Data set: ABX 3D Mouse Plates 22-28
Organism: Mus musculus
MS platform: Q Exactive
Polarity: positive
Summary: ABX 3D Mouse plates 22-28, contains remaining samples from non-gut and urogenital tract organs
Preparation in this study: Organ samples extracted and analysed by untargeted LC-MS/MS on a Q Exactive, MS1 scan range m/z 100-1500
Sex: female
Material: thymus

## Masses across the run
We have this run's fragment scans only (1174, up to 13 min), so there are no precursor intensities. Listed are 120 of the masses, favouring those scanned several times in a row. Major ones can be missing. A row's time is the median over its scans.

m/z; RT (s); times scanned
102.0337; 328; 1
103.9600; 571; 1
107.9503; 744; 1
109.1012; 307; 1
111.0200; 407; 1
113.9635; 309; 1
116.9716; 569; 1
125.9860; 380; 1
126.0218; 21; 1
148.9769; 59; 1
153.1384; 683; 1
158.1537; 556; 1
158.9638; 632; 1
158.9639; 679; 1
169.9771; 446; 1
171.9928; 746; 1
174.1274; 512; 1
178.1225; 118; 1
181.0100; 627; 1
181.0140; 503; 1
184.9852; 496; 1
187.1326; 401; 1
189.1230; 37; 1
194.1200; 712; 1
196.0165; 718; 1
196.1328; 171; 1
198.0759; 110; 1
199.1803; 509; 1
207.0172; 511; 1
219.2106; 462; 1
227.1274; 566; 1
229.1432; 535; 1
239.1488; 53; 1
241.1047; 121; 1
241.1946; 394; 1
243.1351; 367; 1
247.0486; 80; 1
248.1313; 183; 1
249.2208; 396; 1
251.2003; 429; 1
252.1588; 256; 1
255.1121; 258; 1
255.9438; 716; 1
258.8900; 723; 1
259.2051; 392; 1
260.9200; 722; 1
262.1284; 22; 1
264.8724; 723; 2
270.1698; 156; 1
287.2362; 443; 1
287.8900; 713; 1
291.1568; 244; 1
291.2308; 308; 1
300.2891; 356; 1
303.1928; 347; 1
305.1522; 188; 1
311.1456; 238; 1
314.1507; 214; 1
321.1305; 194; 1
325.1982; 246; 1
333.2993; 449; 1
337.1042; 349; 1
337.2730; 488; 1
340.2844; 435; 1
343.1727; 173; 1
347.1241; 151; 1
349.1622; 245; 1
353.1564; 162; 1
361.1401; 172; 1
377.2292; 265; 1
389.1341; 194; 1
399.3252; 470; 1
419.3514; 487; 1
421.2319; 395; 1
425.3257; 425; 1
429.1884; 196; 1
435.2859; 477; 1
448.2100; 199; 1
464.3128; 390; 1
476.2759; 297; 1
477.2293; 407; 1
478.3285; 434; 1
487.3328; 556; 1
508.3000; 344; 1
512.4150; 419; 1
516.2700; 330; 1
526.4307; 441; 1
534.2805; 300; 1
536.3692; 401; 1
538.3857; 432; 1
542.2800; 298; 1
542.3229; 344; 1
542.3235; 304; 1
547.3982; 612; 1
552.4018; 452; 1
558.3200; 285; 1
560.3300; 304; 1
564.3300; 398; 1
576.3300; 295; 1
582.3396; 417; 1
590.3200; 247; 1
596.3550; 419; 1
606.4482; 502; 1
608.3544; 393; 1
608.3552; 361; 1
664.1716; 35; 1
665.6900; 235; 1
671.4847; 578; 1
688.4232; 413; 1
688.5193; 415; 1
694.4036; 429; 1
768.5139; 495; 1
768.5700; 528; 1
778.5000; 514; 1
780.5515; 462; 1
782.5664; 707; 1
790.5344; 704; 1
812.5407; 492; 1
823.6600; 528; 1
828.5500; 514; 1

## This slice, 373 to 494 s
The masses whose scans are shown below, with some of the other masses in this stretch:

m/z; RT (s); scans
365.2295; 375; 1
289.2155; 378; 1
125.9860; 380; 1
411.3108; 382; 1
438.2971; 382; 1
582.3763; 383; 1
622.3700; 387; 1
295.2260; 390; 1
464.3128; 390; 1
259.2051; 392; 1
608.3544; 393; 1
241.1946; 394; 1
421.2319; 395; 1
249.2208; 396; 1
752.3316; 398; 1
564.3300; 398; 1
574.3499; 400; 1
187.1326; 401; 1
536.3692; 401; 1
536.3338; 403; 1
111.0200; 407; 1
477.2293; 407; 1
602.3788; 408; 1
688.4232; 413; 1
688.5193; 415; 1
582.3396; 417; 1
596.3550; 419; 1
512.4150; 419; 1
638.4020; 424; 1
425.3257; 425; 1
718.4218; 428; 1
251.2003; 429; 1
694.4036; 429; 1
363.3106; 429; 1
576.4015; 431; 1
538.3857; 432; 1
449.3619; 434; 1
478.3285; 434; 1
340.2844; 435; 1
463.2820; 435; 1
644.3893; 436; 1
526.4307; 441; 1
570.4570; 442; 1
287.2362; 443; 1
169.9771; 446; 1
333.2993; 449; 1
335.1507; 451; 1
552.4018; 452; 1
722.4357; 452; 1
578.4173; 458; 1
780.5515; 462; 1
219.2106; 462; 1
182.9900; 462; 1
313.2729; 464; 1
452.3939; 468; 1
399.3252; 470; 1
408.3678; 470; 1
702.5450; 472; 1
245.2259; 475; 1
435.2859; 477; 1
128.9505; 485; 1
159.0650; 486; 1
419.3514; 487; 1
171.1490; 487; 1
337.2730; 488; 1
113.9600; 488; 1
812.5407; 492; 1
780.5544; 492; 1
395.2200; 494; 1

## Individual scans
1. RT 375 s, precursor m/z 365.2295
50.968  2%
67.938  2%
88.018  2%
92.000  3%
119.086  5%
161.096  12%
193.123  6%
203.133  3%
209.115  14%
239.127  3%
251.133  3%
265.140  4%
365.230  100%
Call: Best ion formula, uncertain: C19H34NaO5+.
Peak assignments:
  m/z 119.086 C9H11+
  m/z 161.096 C11H13O+
  m/z 193.123 C12H17O2+
  m/z 209.115 C10H18NaO3+
  m/z 265.140 C13H22NaO4+
  m/z 365.230 C19H34NaO5+ (precursor)

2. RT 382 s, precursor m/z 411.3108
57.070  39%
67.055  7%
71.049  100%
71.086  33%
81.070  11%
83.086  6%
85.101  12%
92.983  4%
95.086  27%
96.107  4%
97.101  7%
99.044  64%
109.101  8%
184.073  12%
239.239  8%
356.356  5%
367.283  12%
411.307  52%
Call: Tentative formulas, best first: C24H43O5+ 0.67. Top candidate: [M+H]+ of C24H42O5. Under C24H43O5+: assigned ions: 367.283 C22H39O4+, 109.101 C8H13+, 99.044 C5H7O2+, 97.101 C7H13+, 95.086 C7H11+, 85.101 C6H13+, 83.086 C6H11+, 81.070 C6H9+, 71.086 C5H11+, 71.049 C4H7O+, 67.055 C5H7+, 57.070 C4H9+. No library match.

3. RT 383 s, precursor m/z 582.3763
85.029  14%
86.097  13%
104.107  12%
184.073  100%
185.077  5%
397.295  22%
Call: Ion C28H57NO9P+, likely [M+H]+ of C28H56NO9P; structure open. Class: Glycerophospholipids.
Peak assignments:
  m/z 85.029 C4H5O2+
  m/z 86.097 C5H12N+
  m/z 104.107 C5H14NO+
  m/z 184.073 C5H15NO4P+
  m/z 397.295 C23H41O5+

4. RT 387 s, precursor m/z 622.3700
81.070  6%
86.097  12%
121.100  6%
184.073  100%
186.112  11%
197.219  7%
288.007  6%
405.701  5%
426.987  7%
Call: A weak lead: PC 22:2;O2, C30H56NO10P, [M+H]+.
Peak assignments:
  m/z 81.070 C6H9+
  m/z 86.097 C5H12N+
  m/z 121.100 C9H13+
  m/z 184.073 C5H15NO4P+
  m/z 186.112 C9H16NO3+

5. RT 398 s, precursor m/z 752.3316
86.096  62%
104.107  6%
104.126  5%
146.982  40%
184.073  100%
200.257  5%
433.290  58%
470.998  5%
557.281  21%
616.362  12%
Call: Fragments with one fitting formula: 104.107 C5H14NO+, 86.096 C5H12N+. Formula: undetermined. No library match.

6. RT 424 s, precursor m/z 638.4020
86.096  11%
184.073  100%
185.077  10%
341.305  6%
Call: A weak lead: PC 23:1;O2, C31H60NO10P, [M+H]+.
Peak assignments:
  m/z 86.096 C5H12N+
  m/z 184.073 C5H15NO4P+
  m/z 341.305 C21H41O3+

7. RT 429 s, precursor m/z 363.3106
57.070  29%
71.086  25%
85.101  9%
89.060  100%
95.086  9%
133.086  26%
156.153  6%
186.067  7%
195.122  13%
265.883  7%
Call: Formula C20H42O5, ion [M+H]+. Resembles 3,6,9,12-Tetraoxatetracosan-1-ol (CCCCCCCCCCCCOCCOCCOCCOCCO) but not peak for peak; possibly an isomer. The spectrum does not place double bonds or branches.
Peak assignments:
  m/z 57.070 C4H9+
  m/z 71.086 C5H11+
  m/z 85.101 C6H13+
  m/z 195.122 C8H19O5+

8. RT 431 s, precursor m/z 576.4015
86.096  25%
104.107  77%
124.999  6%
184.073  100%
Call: [M+H]+ of LPC 22:2, C30H58NO7P (rule-based lipid annotation). The chain is known only by its carbons and double bonds.
Peak assignments:
  m/z 86.096 C5H12N+
  m/z 104.107 C5H14NO+
  m/z 124.999 C2H6O4P+
  m/z 184.073 C5H15NO4P+

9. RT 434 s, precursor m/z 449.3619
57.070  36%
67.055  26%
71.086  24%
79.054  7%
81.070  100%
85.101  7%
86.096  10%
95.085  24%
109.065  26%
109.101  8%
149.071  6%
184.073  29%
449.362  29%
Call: Formula C28H48O4 ([M+H]+), rings plus double bonds: 5. No structure assigned.
Peak assignments:
  m/z 57.070 C4H9+
  m/z 67.055 C5H7+
  m/z 71.086 C5H11+
  m/z 79.054 C6H7+
  m/z 81.070 C6H9+
  m/z 85.101 C6H13+
  m/z 95.085 C7H11+
  m/z 109.065 C7H9O+
  m/z 109.101 C8H13+
  m/z 449.362 C28H49O4+ (precursor)

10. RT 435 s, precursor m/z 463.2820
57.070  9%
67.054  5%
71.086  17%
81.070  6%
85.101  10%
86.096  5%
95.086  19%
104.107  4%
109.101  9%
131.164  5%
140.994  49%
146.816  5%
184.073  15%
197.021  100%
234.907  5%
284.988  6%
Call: Best ion formula, uncertain: C23H44O7P+. This ion alone may not settle the call.
Peak assignments:
  m/z 57.070 C4H9+
  m/z 67.054 C5H7+
  m/z 71.086 C5H11+
  m/z 81.070 C6H9+
  m/z 85.101 C6H13+
  m/z 95.086 C7H11+
  m/z 109.101 C8H13+
  m/z 140.994 C2H6O5P+
  m/z 197.021 C5H10O6P+

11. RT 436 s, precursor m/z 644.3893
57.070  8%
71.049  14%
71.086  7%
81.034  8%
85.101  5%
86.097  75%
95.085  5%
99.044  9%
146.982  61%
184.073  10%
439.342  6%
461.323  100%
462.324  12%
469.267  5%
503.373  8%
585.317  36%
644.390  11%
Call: The ion is C31H60NNaO9P+. Class: Glycerophospholipids.
Peak assignments:
  m/z 57.070 C4H9+
  m/z 71.049 C4H7O+
  m/z 71.086 C5H11+
  m/z 81.034 C5H5O+
  m/z 85.101 C6H13+
  m/z 86.097 C5H12N+
  m/z 95.085 C7H11+
  m/z 99.044 C5H7O2+
  m/z 146.982 C2H5NaO4P+
  m/z 439.342 C26H47O5+
  m/z 461.323 C26H46NaO5+
  m/z 469.267 C23H43NaO6P+
  m/z 585.317 C28H51NaO9P+ (loss of C3H9N)
  m/z 644.390 C31H60NNaO9P+ (precursor)

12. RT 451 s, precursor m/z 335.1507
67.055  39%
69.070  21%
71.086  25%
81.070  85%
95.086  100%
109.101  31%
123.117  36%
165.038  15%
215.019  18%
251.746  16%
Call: Probably not a sample metabolite as such: nickel adduct ion, NiC16H27N3O+. A better scan would help confirm this.

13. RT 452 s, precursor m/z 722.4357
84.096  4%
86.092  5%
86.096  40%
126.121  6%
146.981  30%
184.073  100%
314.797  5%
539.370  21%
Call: Fragments with one fitting formula: 86.096 C5H12N+. Tentative formulas, best first: C37H66NNaO9P+ 0.16. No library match.

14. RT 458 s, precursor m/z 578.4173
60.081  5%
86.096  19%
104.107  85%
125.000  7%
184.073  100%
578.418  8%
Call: Level 3: LPC 22:1 | C30H60NO7P | [M+H]+.
Peak assignments:
  m/z 60.081 C3H10N+
  m/z 86.096 C5H12N+
  m/z 104.107 C5H14NO+
  m/z 125.000 C2H6O4P+
  m/z 184.073 C5H15NO4P+
  m/z 578.418 C30H61NO7P+ (precursor)

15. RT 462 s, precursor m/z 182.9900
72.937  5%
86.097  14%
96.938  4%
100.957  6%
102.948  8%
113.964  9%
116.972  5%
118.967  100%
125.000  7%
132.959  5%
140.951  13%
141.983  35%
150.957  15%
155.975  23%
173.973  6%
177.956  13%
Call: Likely inorganic or metal-containing ion.

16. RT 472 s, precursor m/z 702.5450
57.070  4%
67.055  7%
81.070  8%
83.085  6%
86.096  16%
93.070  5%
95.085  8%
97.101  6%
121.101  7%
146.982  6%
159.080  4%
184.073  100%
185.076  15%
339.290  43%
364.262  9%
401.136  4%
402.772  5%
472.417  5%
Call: Likely the lipid PE O-34:2 (C39H76NO7P, [M+H]+).
Peak assignments:
  m/z 57.070 C4H9+
  m/z 67.055 C5H7+
  m/z 81.070 C6H9+
  m/z 83.085 C6H11+
  m/z 86.096 C5H12N+
  m/z 93.070 C7H9+
  m/z 95.085 C7H11+
  m/z 97.101 C7H13+
  m/z 121.101 C9H13+
  m/z 159.080 C11H11O+
  m/z 184.073 C5H15NO4P+
  m/z 339.290 C21H39O3+
  m/z 364.262 C18H39NO4P+

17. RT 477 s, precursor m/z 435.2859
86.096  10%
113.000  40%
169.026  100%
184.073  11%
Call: Ion C22H44O6P+, likely [M+H]+ of C22H43O6P; structure open.
Peak assignments:
  m/z 113.000 CH6O4P+
  m/z 169.026 C4H10O5P+
Possible structures for C22H43O6P [M+H]+ (probability):
  CCCCCCCCC=CCCCCCCC=COCC(O)COP(=O)(O)OC (in silico) (15%)
  something else (85%)

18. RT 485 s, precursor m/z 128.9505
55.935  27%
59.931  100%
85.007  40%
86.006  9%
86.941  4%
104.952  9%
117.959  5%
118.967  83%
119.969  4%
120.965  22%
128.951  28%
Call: Likely inorganic or metal-containing ion.

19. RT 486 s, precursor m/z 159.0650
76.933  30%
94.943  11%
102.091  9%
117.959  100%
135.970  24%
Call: Likely inorganic or metal-containing ion.

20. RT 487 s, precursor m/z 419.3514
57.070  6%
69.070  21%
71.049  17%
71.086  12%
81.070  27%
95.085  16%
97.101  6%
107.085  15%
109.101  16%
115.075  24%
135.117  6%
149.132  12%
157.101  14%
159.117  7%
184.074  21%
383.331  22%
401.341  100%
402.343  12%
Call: The ion is C27H47O3+. Class: Steroids and steroid derivatives.
Peak assignments:
  m/z 57.070 C4H9+
  m/z 69.070 C5H9+
  m/z 71.049 C4H7O+
  m/z 71.086 C5H11+
  m/z 81.070 C6H9+
  m/z 95.085 C7H11+
  m/z 97.101 C7H13+
  m/z 107.085 C8H11+
  m/z 109.101 C8H13+
  m/z 115.075 C6H11O2+
  m/z 135.117 C10H15+
  m/z 149.132 C11H17+
  m/z 157.101 C12H13+
  m/z 159.117 C12H15+
  m/z 383.331 C27H43O+ (loss of 2 H2O)
  m/z 401.341 C27H45O2+ (loss of H2O)

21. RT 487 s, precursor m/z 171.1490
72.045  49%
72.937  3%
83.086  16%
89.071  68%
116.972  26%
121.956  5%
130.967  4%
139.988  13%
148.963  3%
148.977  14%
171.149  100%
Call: [M+H]+ of C9H18N2O; best candidate, uncertain: 3-Cyclohexyl-1,1-dimethylurea, CN(C)C(=O)NC1CCCCC1.
Peak assignments:
  m/z 72.045 C3H6NO+ (loss of C6H13N)
  m/z 83.086 C6H11+ (loss of C3H8N2O)
  m/z 89.071 C3H9N2O+ (loss of C6H10)
  m/z 171.149 C9H19N2O+ (precursor)
Possible structures for C9H18N2O [M+H]+ (probability):
  3-Cyclohexyl-1,1-dimethylurea, CN(C)C(=O)NC1CCCCC1 (58%)
  something else (42%)

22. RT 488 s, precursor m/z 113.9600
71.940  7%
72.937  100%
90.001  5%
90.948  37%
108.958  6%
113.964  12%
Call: Likely inorganic or metal-containing ion.

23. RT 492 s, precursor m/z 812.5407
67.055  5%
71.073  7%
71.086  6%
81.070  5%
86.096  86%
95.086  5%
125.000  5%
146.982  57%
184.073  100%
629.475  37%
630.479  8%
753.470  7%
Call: Best ion formula, uncertain: C42H80NNaO10P+.
Peak assignments:
  m/z 67.055 C5H7+
  m/z 71.086 C5H11+
  m/z 81.070 C6H9+
  m/z 86.096 C5H12N+
  m/z 95.086 C7H11+
  m/z 146.982 C2H5NaO4P+
  m/z 753.470 C39H71NaO10P+ (loss of C3H9N)

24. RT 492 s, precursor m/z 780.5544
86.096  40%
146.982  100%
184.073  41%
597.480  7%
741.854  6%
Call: Ion C42H80NNaO8P+, likely [M+Na]+ of C42H80NO8P; structure open. Class: Glycerophospholipids.
Peak assignments:
  m/z 86.096 C5H12N+
  m/z 146.982 C2H5NaO4P+

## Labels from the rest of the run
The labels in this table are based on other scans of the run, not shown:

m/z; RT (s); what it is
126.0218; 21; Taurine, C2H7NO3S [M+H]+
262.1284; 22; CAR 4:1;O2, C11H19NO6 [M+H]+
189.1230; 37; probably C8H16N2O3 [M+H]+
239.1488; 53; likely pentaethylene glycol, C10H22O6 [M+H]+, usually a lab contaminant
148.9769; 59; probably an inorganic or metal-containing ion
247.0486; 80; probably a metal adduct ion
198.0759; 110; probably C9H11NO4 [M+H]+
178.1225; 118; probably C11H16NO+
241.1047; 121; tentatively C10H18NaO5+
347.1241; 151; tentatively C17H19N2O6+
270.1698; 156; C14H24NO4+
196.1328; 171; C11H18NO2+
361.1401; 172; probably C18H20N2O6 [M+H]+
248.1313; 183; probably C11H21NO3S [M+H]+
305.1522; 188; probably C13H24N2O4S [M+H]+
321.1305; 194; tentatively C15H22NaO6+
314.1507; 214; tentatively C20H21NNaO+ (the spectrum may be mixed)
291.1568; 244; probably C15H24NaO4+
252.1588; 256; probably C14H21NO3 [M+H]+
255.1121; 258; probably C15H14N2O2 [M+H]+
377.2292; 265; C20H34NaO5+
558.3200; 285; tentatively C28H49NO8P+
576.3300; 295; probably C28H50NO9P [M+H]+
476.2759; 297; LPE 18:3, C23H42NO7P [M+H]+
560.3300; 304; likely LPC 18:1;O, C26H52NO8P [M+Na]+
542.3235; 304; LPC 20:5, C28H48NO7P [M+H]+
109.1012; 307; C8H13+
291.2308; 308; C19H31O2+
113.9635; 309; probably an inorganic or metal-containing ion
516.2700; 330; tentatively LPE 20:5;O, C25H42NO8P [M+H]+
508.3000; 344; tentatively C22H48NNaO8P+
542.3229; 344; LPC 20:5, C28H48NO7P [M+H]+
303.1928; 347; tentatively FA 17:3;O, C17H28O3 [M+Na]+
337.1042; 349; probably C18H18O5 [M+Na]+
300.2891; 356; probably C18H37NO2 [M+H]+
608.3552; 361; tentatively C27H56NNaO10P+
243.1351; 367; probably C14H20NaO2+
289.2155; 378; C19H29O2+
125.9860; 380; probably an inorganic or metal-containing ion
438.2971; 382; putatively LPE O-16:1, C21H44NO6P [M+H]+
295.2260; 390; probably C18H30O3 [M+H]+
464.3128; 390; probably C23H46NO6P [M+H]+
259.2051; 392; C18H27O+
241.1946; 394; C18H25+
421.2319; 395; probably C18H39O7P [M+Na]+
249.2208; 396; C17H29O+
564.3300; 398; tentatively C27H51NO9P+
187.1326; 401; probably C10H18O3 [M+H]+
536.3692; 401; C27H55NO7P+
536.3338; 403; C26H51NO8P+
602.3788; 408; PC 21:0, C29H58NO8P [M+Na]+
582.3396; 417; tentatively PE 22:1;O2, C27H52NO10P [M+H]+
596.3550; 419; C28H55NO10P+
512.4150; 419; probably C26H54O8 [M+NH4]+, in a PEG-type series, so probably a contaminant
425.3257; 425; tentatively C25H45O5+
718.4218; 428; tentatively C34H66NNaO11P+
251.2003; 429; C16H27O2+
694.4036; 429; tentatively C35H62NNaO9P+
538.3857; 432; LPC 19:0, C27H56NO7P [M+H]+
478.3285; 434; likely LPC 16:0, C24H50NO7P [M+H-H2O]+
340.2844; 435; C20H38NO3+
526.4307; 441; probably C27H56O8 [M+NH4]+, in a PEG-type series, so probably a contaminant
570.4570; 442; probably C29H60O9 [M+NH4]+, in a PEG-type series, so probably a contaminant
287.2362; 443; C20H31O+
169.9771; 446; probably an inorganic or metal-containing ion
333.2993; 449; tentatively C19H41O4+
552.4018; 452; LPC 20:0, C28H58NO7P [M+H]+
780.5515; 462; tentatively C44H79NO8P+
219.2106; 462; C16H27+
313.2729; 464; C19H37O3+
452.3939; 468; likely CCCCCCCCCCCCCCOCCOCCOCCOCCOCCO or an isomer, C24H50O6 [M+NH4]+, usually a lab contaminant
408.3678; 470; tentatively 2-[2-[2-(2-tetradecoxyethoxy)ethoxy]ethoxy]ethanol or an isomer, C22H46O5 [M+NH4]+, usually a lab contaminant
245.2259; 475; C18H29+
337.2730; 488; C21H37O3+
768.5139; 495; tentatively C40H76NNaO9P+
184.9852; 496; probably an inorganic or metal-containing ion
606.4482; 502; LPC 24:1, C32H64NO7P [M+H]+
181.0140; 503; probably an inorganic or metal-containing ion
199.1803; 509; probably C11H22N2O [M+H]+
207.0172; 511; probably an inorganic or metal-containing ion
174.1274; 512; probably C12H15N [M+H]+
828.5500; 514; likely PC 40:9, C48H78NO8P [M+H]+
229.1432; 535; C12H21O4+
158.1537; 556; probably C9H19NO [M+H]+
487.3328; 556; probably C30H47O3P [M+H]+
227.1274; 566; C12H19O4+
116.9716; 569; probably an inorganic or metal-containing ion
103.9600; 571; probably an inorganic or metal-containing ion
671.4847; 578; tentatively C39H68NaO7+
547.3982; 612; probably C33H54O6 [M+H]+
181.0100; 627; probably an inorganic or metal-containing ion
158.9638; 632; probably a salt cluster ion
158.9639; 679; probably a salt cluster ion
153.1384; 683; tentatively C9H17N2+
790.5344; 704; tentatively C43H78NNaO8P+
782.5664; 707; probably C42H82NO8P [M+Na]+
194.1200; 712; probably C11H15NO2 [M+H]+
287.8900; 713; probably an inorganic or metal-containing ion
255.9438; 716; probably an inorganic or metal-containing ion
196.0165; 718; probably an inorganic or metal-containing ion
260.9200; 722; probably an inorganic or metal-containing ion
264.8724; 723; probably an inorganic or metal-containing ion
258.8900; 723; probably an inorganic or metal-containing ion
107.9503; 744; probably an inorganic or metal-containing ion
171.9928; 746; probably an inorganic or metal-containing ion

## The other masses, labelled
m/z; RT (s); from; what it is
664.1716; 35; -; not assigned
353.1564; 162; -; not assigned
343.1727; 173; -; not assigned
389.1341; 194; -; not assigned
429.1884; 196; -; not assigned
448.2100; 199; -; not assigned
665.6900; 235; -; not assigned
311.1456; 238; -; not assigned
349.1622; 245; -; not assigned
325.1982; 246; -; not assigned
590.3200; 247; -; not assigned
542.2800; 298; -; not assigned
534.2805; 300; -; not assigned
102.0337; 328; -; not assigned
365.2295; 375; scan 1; tentatively C19H34NaO5+
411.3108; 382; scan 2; not assigned
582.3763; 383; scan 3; probably C28H56NO9P [M+H]+
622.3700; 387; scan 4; tentatively PC 22:2;O2, C30H56NO10P [M+H]+
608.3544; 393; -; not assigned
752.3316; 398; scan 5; not assigned
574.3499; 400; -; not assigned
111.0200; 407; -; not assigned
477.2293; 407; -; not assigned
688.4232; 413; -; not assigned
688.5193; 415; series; probably an ethoxylated polymer, one of a series 44.026 Da apart in neutral mass
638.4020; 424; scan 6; tentatively PC 23:1;O2, C31H60NO10P [M+H]+
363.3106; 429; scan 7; tentatively 3,6,9,12-Tetraoxatetracosan-1-ol or an isomer, C20H42O5 [M+H]+, usually a lab contaminant
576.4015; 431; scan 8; LPC 22:2, C30H58NO7P [M+H]+
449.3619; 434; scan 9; probably C28H48O4 [M+H]+
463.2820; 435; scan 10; tentatively C23H44O7P+
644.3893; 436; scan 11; C31H60NNaO9P+
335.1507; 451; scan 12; probably a nickel adduct ion
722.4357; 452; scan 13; not assigned
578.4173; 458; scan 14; LPC 22:1, C30H60NO7P [M+H]+
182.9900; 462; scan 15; probably an inorganic or metal-containing ion
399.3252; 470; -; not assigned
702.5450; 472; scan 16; likely PE O-34:2, C39H76NO7P [M+H]+
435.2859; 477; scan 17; probably C22H43O6P [M+H]+
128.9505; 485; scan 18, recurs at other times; probably an inorganic or metal-containing ion (perhaps background, or a peak's tail)
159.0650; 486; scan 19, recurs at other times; probably an inorganic or metal-containing ion (perhaps background, or a peak's tail)
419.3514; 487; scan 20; C27H47O3+
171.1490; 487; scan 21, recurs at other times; tentatively 3-Cyclohexyl-1,1-dimethylurea, C9H18N2O [M+H]+ (perhaps background, or a peak's tail)
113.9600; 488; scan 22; probably an inorganic or metal-containing ion
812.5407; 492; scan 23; tentatively C42H80NNaO10P+
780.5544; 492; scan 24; probably C42H80NO8P [M+Na]+
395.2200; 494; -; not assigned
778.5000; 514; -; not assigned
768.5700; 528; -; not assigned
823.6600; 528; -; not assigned